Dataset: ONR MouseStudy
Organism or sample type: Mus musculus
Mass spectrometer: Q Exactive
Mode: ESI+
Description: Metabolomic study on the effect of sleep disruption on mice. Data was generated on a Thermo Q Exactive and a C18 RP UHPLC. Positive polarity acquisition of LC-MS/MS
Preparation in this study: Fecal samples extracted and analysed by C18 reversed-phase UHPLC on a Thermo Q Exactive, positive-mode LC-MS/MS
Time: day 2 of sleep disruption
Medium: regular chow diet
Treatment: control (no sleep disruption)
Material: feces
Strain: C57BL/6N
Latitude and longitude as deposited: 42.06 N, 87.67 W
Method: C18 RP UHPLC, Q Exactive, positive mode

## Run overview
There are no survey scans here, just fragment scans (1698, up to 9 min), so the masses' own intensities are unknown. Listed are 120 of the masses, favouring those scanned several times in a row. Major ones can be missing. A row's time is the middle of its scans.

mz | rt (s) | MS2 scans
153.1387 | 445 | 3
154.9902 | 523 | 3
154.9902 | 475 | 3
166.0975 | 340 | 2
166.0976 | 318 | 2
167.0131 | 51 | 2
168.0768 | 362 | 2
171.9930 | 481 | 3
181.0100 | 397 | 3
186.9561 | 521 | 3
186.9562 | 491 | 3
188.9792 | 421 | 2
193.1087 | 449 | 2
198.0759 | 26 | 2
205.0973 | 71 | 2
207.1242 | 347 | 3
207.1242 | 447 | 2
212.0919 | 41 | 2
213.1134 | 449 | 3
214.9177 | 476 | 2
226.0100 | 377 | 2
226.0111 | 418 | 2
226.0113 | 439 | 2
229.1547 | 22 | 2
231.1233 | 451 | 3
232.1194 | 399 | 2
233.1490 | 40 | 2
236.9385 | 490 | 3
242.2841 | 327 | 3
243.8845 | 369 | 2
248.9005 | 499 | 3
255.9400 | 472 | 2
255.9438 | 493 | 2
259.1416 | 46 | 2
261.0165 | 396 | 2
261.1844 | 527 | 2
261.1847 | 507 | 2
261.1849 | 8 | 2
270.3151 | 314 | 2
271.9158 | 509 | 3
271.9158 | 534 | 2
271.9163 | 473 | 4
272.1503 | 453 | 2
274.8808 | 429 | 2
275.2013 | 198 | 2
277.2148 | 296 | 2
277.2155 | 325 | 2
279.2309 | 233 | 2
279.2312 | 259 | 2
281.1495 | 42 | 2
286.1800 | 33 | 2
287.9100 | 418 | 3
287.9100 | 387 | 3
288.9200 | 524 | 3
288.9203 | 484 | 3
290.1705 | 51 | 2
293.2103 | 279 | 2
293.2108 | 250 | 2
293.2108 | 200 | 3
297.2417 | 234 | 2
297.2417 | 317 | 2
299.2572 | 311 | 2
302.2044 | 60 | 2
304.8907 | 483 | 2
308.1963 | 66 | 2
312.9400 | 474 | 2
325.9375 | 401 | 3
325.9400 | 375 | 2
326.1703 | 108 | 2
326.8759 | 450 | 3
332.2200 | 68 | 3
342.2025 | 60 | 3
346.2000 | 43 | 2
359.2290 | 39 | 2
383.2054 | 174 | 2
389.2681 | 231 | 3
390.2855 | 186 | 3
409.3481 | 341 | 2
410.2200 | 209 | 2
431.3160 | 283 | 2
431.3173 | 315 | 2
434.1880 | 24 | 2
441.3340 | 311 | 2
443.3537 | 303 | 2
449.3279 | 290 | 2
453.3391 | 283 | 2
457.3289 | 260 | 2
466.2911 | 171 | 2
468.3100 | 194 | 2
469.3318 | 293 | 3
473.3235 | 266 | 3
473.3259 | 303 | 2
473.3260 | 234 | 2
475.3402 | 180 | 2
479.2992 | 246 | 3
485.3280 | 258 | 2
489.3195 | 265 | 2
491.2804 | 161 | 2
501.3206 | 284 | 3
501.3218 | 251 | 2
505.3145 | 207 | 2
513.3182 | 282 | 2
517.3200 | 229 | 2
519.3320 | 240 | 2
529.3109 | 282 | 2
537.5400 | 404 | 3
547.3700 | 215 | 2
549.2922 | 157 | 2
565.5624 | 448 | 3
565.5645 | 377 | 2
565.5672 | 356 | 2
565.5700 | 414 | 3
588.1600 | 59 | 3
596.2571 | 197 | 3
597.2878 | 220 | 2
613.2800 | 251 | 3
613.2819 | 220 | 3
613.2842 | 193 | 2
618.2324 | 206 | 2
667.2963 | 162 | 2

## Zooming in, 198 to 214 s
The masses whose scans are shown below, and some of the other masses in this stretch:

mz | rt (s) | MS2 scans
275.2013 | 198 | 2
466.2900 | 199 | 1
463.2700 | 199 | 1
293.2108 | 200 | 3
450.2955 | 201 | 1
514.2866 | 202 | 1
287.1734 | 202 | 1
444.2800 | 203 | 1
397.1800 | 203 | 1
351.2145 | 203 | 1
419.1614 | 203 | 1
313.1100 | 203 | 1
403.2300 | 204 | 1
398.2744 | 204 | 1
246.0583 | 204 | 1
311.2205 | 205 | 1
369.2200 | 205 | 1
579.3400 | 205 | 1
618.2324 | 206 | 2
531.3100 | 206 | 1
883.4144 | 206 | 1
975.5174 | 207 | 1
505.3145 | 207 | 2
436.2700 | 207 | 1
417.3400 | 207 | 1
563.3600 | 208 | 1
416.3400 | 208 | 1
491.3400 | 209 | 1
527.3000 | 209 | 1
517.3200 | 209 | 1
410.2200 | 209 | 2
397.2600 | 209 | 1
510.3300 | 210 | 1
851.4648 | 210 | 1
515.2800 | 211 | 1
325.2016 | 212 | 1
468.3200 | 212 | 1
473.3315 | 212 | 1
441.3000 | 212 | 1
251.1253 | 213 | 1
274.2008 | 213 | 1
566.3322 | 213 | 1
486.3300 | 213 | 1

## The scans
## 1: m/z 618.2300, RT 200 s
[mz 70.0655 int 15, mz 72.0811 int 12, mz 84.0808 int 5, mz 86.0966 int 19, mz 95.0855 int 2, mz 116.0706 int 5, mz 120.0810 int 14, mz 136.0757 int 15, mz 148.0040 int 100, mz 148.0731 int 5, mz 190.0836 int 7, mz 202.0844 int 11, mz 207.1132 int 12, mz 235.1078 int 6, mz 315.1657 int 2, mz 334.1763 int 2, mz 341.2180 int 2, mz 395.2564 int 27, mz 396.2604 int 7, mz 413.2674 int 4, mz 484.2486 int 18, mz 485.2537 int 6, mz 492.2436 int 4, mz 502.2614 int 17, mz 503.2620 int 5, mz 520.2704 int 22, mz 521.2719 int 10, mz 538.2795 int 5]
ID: By mass alone: 120.0810 C8H10N+, 116.0706 C5H10NO2+, 86.0966 C5H12N+, 84.0808 C5H10N+, 72.0811 C4H10N+, 70.0655 C4H8N+. Commonly read as 86.0966 (leucine or isoleucine immonium), 70.0655 (proline immonium), though other structures fit. Formula: undetermined. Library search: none.

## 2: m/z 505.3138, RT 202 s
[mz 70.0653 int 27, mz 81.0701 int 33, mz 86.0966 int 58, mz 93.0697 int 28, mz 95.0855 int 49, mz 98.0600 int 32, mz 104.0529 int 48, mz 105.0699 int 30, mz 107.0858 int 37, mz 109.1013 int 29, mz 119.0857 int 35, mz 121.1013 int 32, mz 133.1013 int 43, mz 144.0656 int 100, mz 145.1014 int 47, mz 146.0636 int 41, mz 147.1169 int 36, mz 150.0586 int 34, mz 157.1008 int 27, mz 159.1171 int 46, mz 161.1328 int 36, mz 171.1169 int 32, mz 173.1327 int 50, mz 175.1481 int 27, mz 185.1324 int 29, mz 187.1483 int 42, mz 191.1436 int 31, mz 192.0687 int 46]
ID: By mass alone: 173.1327 C13H17+, 171.1169 C13H15+, 161.1328 C12H17+, 159.1171 C12H15+, 147.1169 C11H15+, 145.1014 C11H13+, 144.0656 C6H10NO3+, 133.1013 C10H13+, 119.0857 C9H11+, 109.1013 C8H13+, 107.0858 C8H11+, 105.0699 C8H9+, 95.0855 C7H11+, 93.0697 C7H9+, 86.0966 C5H12N+, 81.0701 C6H9+, 70.0653 C4H8N+. Commonly read as 86.0966 (leucine or isoleucine immonium), 70.0653 (proline immonium), though other structures fit. Formula: undetermined. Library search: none.

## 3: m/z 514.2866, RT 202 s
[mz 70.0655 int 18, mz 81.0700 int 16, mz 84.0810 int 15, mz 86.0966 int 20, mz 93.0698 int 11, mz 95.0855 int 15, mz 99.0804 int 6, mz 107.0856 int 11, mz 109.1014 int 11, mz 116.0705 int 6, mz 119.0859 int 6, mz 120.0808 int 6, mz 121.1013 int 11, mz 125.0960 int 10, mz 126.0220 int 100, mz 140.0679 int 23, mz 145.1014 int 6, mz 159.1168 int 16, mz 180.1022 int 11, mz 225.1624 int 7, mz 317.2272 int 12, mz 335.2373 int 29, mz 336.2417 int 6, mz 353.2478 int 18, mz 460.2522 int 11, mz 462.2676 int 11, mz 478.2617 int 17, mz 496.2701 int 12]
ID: Tentative composition C26H44NO7S+. A better scan would help confirm this. (p = 0.78).
Fragment ions:
  70.0655: C4H8N+
  81.0700: C6H9+
  84.0810: C5H10N+
  86.0966: C5H12N+
  93.0698: C7H9+
  95.0855: C7H11+
  99.0804: C6H11O+
  107.0856: C8H11+
  109.1014: C8H13+
  116.0705: C5H10NO2+
  119.0859: C9H11+
  120.0808: C8H10N+
  125.0960: C8H13O+
  126.0220: C2H8NO3S+
  145.1014: C11H13+
  159.1168: C12H15+
  180.1022: C10H14NO2+
  225.1624: C17H21+
  335.2373: C24H31O+
  353.2478: C24H33O2+
  460.2522: C26H38NO4S+ loss of 3 H2O
  478.2617: C26H40NO5S+ loss of 2 H2O
  496.2701: C26H42NO6S+ loss of H2O

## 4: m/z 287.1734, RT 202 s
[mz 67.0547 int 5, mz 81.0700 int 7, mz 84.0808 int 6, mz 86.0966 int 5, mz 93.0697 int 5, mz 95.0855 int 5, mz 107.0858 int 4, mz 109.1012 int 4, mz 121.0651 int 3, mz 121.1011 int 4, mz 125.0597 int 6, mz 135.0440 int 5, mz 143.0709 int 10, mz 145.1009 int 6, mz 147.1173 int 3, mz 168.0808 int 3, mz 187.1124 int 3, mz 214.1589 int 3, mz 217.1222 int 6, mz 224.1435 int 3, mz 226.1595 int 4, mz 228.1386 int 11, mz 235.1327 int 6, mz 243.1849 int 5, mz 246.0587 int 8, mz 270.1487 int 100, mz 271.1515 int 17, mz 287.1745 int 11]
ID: C17H23N2O2+; most likely C17H22N2O2 as [M+H]+. No structure assigned. (p = 0.92).
Fragment ions:
  67.0547: C5H7+
  81.0700: C6H9+
  84.0808: C5H10N+
  86.0966: C5H12N+
  93.0697: C7H9+
  95.0855: C7H11+
  107.0858: C8H11+
  109.1012: C8H13+
  125.0597: C7H9O2+
  135.0440: C8H7O2+
  145.1009: C11H13+
  217.1222: C14H17O2+ loss of C3H6N2
  226.1595: C16H20N+ loss of CH3NO2
  228.1386: C15H18NO+ loss of C2H5NO
  243.1849: C16H23N2+ loss of CO2
  270.1487: C17H20NO2+ loss of NH3
  287.1745: C17H23N2O2+ precursor

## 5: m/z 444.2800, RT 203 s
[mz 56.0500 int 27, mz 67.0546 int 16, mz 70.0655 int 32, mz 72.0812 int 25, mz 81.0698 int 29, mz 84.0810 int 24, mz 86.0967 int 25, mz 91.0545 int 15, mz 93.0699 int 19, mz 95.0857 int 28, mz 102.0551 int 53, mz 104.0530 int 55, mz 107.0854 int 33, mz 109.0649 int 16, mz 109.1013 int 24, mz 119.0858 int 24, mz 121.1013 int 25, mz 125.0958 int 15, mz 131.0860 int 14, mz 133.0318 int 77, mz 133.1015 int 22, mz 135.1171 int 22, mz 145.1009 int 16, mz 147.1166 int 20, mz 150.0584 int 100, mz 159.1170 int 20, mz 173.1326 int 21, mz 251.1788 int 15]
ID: Tentative composition C19H42NO10+. The call may need more than this one scan. (p = 0.56).
Fragment ions:
  67.0546: C5H7+
  81.0698: C6H9+
  91.0545: C7H7+
  93.0699: C7H9+
  95.0857: C7H11+
  107.0854: C8H11+
  109.0649: C7H9O+
  109.1013: C8H13+
  119.0858: C9H11+
  125.0958: C8H13O+
  131.0860: C10H11+
  133.1015: C10H13+
  135.1171: C10H15+
  145.1009: C11H13+
  147.1166: C11H15+
  159.1170: C12H15+
  173.1326: C13H17+

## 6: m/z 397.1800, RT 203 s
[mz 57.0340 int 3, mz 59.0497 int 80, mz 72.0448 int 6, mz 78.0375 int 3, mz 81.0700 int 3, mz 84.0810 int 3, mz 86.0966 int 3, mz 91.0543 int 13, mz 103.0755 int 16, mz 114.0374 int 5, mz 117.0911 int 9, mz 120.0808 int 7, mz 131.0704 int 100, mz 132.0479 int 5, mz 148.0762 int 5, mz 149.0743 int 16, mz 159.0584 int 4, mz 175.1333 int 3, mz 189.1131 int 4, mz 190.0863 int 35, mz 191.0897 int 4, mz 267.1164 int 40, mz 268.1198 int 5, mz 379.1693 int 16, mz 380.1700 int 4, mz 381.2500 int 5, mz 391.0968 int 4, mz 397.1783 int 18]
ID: C19H29N2O5S+; most likely C19H28N2O5S as [M+H]+. No structure assigned. (p = 0.94).
Fragment ions:
  59.0497: C3H7O+
  72.0448: C3H6NO+
  91.0543: C7H7+
  103.0755: C5H11O2+
  114.0374: C5H8NS+
  117.0911: C6H13O2+
  120.0808: C8H10N+
  131.0704: C6H11O3+
  132.0479: C5H10NOS+
  148.0762: C9H10NO+
  149.0743: C5H13N2OS+
  189.1131: C9H17O4+
  190.0863: C11H12NO2+
  267.1164: C13H19N2O2S+
  379.1693: C19H27N2O4S+ loss of H2O
  397.1783: C19H29N2O5S+ precursor
Structure candidates for C19H28N2O5S [M+H]+, most likely first:
  21% CC(C)(CO)C(O)C(=O)NCCC(=O)NCCSC(=O)Cc1ccccc1 (in silico)
  79% none of these

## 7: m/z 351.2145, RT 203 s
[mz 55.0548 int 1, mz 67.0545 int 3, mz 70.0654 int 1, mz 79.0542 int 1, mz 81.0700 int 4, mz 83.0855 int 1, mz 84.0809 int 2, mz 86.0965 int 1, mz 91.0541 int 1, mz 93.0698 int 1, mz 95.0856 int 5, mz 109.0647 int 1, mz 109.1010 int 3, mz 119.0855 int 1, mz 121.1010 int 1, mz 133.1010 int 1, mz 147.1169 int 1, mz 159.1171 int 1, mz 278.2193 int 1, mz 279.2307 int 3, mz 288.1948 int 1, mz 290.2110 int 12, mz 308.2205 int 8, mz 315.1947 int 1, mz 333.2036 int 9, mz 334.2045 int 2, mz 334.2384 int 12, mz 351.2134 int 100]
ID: Losses from the precursor: H2O to 333.2036, 2 H2O to 315.1947. By mass alone: 159.1171 C12H15+, 147.1169 C11H15+, 133.1010 C10H13+, 119.0855 C9H11+, 109.1010 C8H13+, 95.0856 C7H11+, 93.0698 C7H9+, 91.0541 C7H7+, 86.0965 C5H12N+, 84.0809 C5H10N+, 83.0855 C6H11+, 81.0700 C6H9+, 79.0542 C6H7+, 70.0654 C4H8N+, 67.0545 C5H7+, 55.0548 C4H7+. Commonly read as 84.0809 (lysine or pipecolate immonium), though other structures fit. Formula: undetermined. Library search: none.

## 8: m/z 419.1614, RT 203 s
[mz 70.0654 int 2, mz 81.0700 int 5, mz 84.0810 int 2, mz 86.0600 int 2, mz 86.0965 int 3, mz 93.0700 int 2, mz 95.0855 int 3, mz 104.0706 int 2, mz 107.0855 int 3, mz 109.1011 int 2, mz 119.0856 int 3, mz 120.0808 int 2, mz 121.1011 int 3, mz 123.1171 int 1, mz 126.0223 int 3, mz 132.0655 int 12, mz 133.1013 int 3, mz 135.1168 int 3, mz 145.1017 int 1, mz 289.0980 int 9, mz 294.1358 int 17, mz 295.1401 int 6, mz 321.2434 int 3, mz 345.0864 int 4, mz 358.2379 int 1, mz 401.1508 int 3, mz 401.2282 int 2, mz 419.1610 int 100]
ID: Appears at about the same time as scan 6, and together they fit one molecule, C19H28N2O5S, as [M+H]+ there and [M+Na]+ here. So this ion is probably C19H28N2NaO5S+.
Fragment ions:
  70.0654: C4H8N+
  81.0700: C6H9+
  84.0810: C5H10N+
  86.0600: C4H8NO+
  86.0965: C5H12N+
  93.0700: C7H9+
  95.0855: C7H11+
  104.0706: C4H10NO2+
  107.0855: C8H11+
  109.1011: C8H13+
  119.0856: C9H11+
  120.0808: C8H10N+
  123.1171: C9H15+
  126.0223: C2H8NO3S+
  132.0655: C5H10NO3+
  133.1013: C10H13+
  135.1168: C10H15+
  145.1017: C11H13+
  289.0980: C13H18N2NaO2S+
  345.0864: C15H18N2NaO4S+ loss of C4H10O
  401.1508: C19H26N2NaO4S+ loss of H2O
  419.1610: C19H28N2NaO5S+ precursor

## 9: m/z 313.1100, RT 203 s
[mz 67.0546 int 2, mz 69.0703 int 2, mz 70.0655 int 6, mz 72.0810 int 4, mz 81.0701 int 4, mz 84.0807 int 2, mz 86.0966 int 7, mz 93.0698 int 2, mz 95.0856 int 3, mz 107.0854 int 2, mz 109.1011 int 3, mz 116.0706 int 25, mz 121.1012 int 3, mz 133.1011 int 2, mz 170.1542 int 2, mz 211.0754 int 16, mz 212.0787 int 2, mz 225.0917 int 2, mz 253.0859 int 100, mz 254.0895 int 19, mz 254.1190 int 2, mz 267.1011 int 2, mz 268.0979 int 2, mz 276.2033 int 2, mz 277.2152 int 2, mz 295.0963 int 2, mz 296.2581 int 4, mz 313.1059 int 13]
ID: Tentative composition C18H17O5+. (p = 0.63).
Fragment ions:
  211.0754: C14H11O2+
  253.0859: C16H13O3+ loss of C2H4O2
  313.1059: C18H17O5+ precursor
Structure candidates for C18H16O5 [M+H]+, most likely first:
  26% Combretastatin D-1, O=C1CCc2ccc(O)c(c2)Oc2ccc(cc2)C2OC2CO1
  4% O=C1CCc2ccc(O)c(c2)Oc2cccc(c2)C2OC2CO1
  70% none of these

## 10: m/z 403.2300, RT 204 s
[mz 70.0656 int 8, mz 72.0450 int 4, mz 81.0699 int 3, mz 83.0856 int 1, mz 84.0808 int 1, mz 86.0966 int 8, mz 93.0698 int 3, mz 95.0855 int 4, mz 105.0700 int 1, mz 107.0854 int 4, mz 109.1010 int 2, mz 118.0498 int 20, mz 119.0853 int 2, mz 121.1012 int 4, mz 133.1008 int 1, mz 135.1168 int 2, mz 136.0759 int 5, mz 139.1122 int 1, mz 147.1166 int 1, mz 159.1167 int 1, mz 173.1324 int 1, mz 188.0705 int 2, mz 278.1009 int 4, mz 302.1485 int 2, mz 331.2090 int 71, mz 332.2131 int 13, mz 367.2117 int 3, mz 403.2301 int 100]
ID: By mass alone: 118.0498 C4H8NO3+, 107.0854 C8H11+, 95.0855 C7H11+, 86.0966 C5H12N+, 72.0450 C3H6NO+, 70.0656 C4H8N+. Formula: undetermined. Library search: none.

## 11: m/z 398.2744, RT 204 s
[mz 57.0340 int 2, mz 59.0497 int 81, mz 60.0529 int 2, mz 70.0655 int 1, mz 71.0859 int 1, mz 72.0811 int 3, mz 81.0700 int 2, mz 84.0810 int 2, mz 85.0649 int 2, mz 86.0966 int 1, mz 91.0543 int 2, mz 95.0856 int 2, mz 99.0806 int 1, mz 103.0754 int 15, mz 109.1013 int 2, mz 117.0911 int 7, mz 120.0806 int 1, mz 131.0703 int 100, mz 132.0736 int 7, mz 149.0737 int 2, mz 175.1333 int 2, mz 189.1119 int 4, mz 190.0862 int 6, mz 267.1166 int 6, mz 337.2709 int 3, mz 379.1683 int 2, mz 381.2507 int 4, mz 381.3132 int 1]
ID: C18H40NO8+; most likely C18H36O8 as [M+NH4]+. No structure assigned. (p = 0.98). Class: Organooxygen compounds.
Fragment ions:
  59.0497: C3H7O+
  103.0754: C5H11O2+
  117.0911: C6H13O2+
  131.0703: C6H11O3+
  189.1119: C9H17O4+
  190.0862: C11H12NO2+
  381.2507: C18H37O8+ loss of NH3
Structure candidates for C18H36O8 [M+NH4]+, most likely first:
  20% CC(O)COC(C)COC(C)COC(C)COC(C)COC(C)C(=O)O (in silico)
  3% CC(O)COC(C)COC(C)COC(C)C(=O)OC(C)COC(C)CO
  77% none of these

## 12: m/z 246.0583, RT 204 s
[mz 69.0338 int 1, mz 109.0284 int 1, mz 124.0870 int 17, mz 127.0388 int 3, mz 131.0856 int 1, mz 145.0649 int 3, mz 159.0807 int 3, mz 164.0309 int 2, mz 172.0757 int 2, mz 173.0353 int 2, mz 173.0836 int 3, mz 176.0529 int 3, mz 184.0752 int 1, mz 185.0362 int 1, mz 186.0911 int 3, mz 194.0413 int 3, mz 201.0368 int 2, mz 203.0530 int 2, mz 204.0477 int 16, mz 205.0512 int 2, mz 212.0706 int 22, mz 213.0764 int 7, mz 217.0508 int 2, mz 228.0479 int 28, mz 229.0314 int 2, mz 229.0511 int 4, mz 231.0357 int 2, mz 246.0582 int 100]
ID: C13H12NO2S+; most likely C13H11NO2S as [M+H]+. No structure assigned. (p = 0.96).
Fragment ions:
  69.0338: C4H5O+
  109.0284: C6H5O2+
  145.0649: C10H9O+
  159.0807: C11H11O+ loss of C2HNOS
  172.0757: C11H10NO+ loss of C2H2OS
  176.0529: C10H10NS+ loss of C3H2O2
  184.0752: C12H10NO+ loss of CH2OS
  186.0911: C12H12NO+ loss of COS
  201.0368: C12H9OS+ loss of CH3NO
  203.0530: C12H11OS+ loss of HNCO
  204.0477: C11H10NOS+ loss of C2H2O
  212.0706: C13H10NO2+ loss of H2S
  228.0479: C13H10NOS+ loss of H2O
  229.0314: C13H9O2S+ loss of NH3
  246.0582: C13H12NO2S+ precursor

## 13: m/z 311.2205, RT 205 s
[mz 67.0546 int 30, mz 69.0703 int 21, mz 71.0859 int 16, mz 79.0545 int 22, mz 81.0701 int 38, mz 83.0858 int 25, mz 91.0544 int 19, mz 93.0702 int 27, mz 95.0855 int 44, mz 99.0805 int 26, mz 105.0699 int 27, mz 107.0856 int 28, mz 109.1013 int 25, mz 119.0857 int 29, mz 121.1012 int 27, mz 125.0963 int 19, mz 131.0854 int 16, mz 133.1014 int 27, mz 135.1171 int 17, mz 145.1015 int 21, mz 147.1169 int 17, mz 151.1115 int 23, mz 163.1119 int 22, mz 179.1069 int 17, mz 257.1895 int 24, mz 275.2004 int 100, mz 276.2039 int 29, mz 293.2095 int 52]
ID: The ion is best explained as C18H31O4+.
Fragment ions:
  67.0546: C5H7+
  69.0703: C5H9+
  71.0859: C5H11+
  79.0545: C6H7+
  81.0701: C6H9+
  83.0858: C6H11+
  91.0544: C7H7+
  93.0702: C7H9+
  95.0855: C7H11+
  99.0805: C6H11O+
  105.0699: C8H9+
  107.0856: C8H11+
  109.1013: C8H13+
  119.0857: C9H11+
  125.0963: C8H13O+
  131.0854: C10H11+
  133.1014: C10H13+
  135.1171: C10H15+
  145.1015: C11H13+
  147.1169: C11H15+
  151.1115: C10H15O+
  163.1119: C11H15O+
  179.1069: C11H15O2+
  257.1895: C18H25O+ loss of 3 H2O
  275.2004: C18H27O2+ loss of 2 H2O
  293.2095: C18H29O3+ loss of H2O

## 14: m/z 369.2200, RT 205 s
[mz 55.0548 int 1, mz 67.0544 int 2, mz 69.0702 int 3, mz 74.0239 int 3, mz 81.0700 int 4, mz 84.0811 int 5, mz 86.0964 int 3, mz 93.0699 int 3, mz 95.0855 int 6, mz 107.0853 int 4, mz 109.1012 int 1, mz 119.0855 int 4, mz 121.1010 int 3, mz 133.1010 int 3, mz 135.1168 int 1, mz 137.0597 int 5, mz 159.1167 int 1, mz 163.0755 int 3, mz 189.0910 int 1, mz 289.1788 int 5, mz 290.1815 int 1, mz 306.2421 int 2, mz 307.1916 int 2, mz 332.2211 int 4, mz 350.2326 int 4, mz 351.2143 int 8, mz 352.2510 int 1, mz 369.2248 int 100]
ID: By mass alone: 159.1167 C12H15+, 135.1168 C10H15+, 133.1010 C10H13+, 119.0855 C9H11+, 109.1012 C8H13+, 107.0853 C8H11+, 95.0855 C7H11+, 93.0699 C7H9+, 86.0964 C5H12N+, 84.0811 C5H10N+, 81.0700 C6H9+, 74.0239 C2H4NO2+, 69.0702 C5H9+, 67.0544 C5H7+, 55.0548 C4H7+. Commonly read as 86.0964 (leucine or isoleucine immonium), 84.0811 (lysine or pipecolate immonium), though other structures fit. Formula: undetermined. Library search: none.

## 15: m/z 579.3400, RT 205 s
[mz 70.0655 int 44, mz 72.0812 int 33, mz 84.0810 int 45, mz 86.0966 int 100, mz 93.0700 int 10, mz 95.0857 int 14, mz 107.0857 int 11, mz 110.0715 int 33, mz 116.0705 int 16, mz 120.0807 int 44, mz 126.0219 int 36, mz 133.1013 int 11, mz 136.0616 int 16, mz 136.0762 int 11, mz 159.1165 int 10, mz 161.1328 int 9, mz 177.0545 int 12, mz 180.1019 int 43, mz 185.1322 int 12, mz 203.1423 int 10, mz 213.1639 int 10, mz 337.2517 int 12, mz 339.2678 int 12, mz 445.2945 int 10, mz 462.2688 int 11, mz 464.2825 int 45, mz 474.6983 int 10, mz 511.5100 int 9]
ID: By mass alone: 161.1328 C12H17+, 159.1165 C12H15+, 133.1013 C10H13+, 120.0807 C8H10N+, 116.0705 C5H10NO2+, 107.0857 C8H11+, 95.0857 C7H11+, 93.0700 C7H9+, 86.0966 C5H12N+, 84.0810 C5H10N+, 72.0812 C4H10N+, 70.0655 C4H8N+. Commonly read as 120.0807 (phenylalanine immonium), 86.0966 (leucine or isoleucine immonium), 84.0810 (lysine or pipecolate immonium), though other structures fit. Formula: undetermined. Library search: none.

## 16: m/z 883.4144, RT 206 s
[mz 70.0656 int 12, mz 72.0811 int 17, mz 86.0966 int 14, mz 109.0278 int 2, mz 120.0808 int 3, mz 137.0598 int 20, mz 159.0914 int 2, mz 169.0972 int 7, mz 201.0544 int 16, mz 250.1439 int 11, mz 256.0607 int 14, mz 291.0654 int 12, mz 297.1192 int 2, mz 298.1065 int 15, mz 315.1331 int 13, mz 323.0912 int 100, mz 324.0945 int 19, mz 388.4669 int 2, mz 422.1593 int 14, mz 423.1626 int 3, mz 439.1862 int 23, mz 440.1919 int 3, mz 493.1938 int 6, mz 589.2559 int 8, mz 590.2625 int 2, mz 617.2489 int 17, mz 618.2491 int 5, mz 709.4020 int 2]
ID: By mass alone: 86.0966 C5H12N+, 72.0811 C4H10N+, 70.0656 C4H8N+. Formula: undetermined. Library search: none.

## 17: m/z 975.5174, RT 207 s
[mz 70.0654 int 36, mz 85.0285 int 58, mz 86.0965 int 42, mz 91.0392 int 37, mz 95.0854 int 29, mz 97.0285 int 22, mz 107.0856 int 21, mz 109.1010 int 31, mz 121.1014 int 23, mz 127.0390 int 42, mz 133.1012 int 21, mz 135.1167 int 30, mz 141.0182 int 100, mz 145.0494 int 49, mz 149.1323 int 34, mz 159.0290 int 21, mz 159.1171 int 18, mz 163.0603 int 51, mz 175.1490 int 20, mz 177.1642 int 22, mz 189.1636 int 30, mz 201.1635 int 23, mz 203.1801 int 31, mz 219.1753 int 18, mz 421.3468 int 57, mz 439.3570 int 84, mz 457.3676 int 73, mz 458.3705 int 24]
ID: By mass alone: 159.1171 C12H15+, 149.1323 C11H17+, 135.1167 C10H15+, 133.1012 C10H13+, 109.1010 C8H13+, 107.0856 C8H11+, 95.0854 C7H11+, 91.0392 C3H7O3+, 86.0965 C5H12N+, 85.0285 C4H5O2+, 70.0654 C4H8N+. Commonly read as 86.0965 (leucine or isoleucine immonium), 70.0654 (proline immonium), though other structures fit. Formula: undetermined. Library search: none.

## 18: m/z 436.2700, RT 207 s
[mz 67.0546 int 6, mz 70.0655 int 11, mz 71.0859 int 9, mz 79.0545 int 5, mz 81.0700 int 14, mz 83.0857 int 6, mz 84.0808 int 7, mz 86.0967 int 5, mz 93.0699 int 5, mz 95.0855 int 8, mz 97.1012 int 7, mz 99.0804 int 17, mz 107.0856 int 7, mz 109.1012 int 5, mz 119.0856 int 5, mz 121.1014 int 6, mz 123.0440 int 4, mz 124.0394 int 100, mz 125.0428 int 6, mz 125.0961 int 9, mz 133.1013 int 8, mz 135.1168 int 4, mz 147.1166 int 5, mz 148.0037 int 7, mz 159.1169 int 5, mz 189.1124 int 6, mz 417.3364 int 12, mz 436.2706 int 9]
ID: By mass alone: 147.1166 C11H15+, 133.1013 C10H13+, 109.1012 C8H13+, 107.0856 C8H11+, 97.1012 C7H13+, 95.0855 C7H11+, 93.0699 C7H9+, 86.0967 C5H12N+, 84.0808 C5H10N+, 83.0857 C6H11+, 81.0700 C6H9+, 71.0859 C5H11+, 70.0655 C4H8N+, 67.0546 C5H7+. Tentative formulas, best first: C24H38NO6+ 0.39; C21H42NO6S+ 0.12. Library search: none.

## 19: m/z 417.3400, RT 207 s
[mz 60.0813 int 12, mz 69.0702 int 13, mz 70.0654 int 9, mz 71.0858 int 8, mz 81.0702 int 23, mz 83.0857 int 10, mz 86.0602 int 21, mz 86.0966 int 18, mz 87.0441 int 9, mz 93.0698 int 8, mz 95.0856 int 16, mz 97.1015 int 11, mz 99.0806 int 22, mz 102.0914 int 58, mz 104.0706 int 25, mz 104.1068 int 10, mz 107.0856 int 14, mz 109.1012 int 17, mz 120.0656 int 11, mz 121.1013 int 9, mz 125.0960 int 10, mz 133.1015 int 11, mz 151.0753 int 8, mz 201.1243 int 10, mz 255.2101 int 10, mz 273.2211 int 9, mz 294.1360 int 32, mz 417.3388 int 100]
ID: By mass alone: 133.1015 C10H13+, 120.0656 C4H10NO3+, 109.1012 C8H13+, 107.0856 C8H11+, 104.1068 C5H14NO+, 104.0706 C4H10NO2+, 97.1015 C7H13+, 95.0856 C7H11+, 93.0698 C7H9+, 87.0441 C4H7O2+, 86.0966 C5H12N+, 86.0602 C4H8NO+, 83.0857 C6H11+, 81.0702 C6H9+, 71.0858 C5H11+, 70.0654 C4H8N+, 69.0702 C5H9+, 60.0813 C3H10N+. Commonly read as 104.1068 (choline), 86.0966 (leucine or isoleucine immonium), 70.0654 (proline immonium), though other structures fit. Formula: undetermined. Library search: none.

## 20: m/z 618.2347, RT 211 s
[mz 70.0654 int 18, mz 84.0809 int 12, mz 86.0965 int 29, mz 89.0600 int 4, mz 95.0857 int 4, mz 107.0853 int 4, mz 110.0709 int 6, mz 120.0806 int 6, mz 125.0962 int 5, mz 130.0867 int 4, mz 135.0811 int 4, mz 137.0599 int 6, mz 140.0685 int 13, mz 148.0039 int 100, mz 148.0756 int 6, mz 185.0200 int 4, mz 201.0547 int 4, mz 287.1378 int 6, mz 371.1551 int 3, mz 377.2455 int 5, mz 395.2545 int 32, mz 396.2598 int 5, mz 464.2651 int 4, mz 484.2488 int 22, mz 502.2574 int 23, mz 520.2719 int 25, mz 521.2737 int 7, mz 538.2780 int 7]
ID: Tentatively 3-Sulfocholyltaurine, CC(CCC(=O)NCCS(=O)(=O)O)C1CCC2C3C(O)CC4CC(OS(=O)(=O)O)CCC4(C)C3CC(O)C12C or a related isomer (C26H45NO10S2, [M+Na]+). (p = 0.51). Class: Steroids and steroid derivatives.
Fragment ions:
  70.0654: C4H8N+
  84.0809: C5H10N+
  86.0965: C5H12N+
  95.0857: C7H11+
  120.0806: C8H10N+
  125.0962: C8H13O+
  130.0867: C6H12NO2+
  137.0599: C8H9O2+
  140.0685: C5H11NNaO2+
  148.0756: C9H10NO+
  520.2719: C26H43NNaO6S+ loss of H2O4S
  538.2780: C26H45NNaO7S+ loss of SO3
Structure candidates for C26H45NO10S2 [M+Na]+, most likely first:
  13% 3-Sulfocholyltaurine, CC(CCC(=O)NCCS(=O)(=O)O)C1CCC2C3C(O)CC4CC(OS(=O)(=O)O)CCC4(C)C3CC(O)C12C
  9% CC(CCC(=O)NCCS(=O)(=O)O)C1CCC2C3C(OS(=O)(=O)O)CC4CC(O)CCC4(C)C3CC(O)C12C
  7% CC(CCC(=O)NCCS(=O)(=O)O)C1CCC2C3C(OS(=O)(=O)O)C(O)C4CC(O)CCC4(C)C3CCC12C
  71% none of these

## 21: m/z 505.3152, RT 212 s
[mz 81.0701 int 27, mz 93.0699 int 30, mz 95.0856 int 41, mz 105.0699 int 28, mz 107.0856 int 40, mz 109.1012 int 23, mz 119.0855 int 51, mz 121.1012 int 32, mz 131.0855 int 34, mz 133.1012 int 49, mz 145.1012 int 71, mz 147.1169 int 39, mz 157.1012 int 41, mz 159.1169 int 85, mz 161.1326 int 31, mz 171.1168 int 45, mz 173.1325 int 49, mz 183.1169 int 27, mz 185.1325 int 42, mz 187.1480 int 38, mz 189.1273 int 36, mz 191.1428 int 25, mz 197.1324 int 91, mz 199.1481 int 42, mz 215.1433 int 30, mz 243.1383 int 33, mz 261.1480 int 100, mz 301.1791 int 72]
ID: C29H45O7+; most likely C29H44O7 as [M+H]+. No structure assigned. (p = 0.71).
Fragment ions:
  81.0701: C6H9+
  93.0699: C7H9+
  95.0856: C7H11+
  105.0699: C8H9+
  107.0856: C8H11+
  109.1012: C8H13+
  119.0855: C9H11+
  131.0855: C10H11+
  133.1012: C10H13+
  145.1012: C11H13+
  147.1169: C11H15+
  157.1012: C12H13+
  159.1169: C12H15+
  161.1326: C12H17+
  171.1168: C13H15+
  173.1325: C13H17+
  183.1169: C14H15+
  185.1325: C14H17+
  187.1480: C14H19+
  189.1273: C13H17O+
  191.1428: C13H19O+
  197.1324: C15H17+
  199.1481: C15H19+
  215.1433: C15H19O+
  243.1383: C16H19O2+
  261.1480: C16H21O3+
  301.1791: C19H25O3+
Structure candidates for C29H44O7 [M+H]+, most likely first:
  5% COC(=O)CCC(C)C1CCC2C3C(OC(C)=O)CC4CC(OC(C)=O)CCC4(C)C3CC(=O)C12C
  4% COC(=O)CCC(C)C1CCC2C3C(OC(C)=O)CC4C(OC(C)=O)C(=O)CCC4(C)C3CCC12C
  4% COC(=O)CCC(C)C1CCC2C3CCC4CC(OC(C)=O)CCC4(C)C3C(=O)C(OC(C)=O)C12C
  87% none of these

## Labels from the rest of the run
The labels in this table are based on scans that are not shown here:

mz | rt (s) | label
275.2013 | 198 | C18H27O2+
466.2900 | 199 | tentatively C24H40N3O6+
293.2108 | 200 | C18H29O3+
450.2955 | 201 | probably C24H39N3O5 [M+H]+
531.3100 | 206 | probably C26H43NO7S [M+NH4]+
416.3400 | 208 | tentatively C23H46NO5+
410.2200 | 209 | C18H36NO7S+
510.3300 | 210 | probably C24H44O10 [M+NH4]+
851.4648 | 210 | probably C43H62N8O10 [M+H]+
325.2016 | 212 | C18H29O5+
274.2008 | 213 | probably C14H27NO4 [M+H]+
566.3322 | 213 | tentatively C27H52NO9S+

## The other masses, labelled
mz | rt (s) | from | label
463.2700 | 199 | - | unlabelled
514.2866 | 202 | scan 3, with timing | probably [M+H]+ of the molecule that gives 531.3100 (C26H43NO7S)
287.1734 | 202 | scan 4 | probably C17H22N2O2 [M+H]+
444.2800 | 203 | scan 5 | tentatively C19H42NO10+
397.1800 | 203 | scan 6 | probably C19H28N2O5S [M+H]+
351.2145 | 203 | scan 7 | unlabelled
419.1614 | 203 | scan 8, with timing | probably [M+Na]+ of the molecule that gives 397.1800 (C19H28N2O5S)
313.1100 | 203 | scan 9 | tentatively C18H17O5+
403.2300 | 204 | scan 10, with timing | probably [M+Na]+ of the molecule that gives 398.2744 (C18H36O8)
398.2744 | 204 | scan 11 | probably C18H36O8 [M+NH4]+
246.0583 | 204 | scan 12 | probably C13H11NO2S [M+H]+
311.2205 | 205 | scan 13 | C18H31O4+
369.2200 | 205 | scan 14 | unlabelled
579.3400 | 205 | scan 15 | unlabelled
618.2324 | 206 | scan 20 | tentatively 3-Sulfocholyltaurine or an isomer, C26H45NO10S2 [M+Na]+
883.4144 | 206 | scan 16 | unlabelled
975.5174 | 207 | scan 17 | unlabelled
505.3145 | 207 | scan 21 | probably C29H44O7 [M+H]+
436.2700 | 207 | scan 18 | unlabelled
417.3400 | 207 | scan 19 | unlabelled
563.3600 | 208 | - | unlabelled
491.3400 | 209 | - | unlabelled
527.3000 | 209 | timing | probably [M+Na]+ of the molecule that gives 505.3145 (C29H44O7)
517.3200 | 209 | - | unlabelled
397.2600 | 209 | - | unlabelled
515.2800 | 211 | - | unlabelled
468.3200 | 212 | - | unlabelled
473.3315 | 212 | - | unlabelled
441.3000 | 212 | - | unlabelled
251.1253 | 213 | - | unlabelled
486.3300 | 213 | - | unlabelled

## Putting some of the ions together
- At 203 s, 2 masses probably come from one molecule, C19H28N2O5S: 397.1800 [M+H]+ and 419.1614 [M+Na]+.
- At 204 s, 2 masses probably come from one molecule, C18H36O8: 398.2744 [M+NH4]+ and 403.2300 [M+Na]+.
- At 206 s, 2 masses probably come from one molecule, C26H43NO7S: 531.3100 [M+NH4]+ and 514.2866 [M+H]+.
- At 207 s, 2 masses probably come from one molecule, C29H44O7: 505.3145 [M+H]+ and 527.3000 [M+Na]+.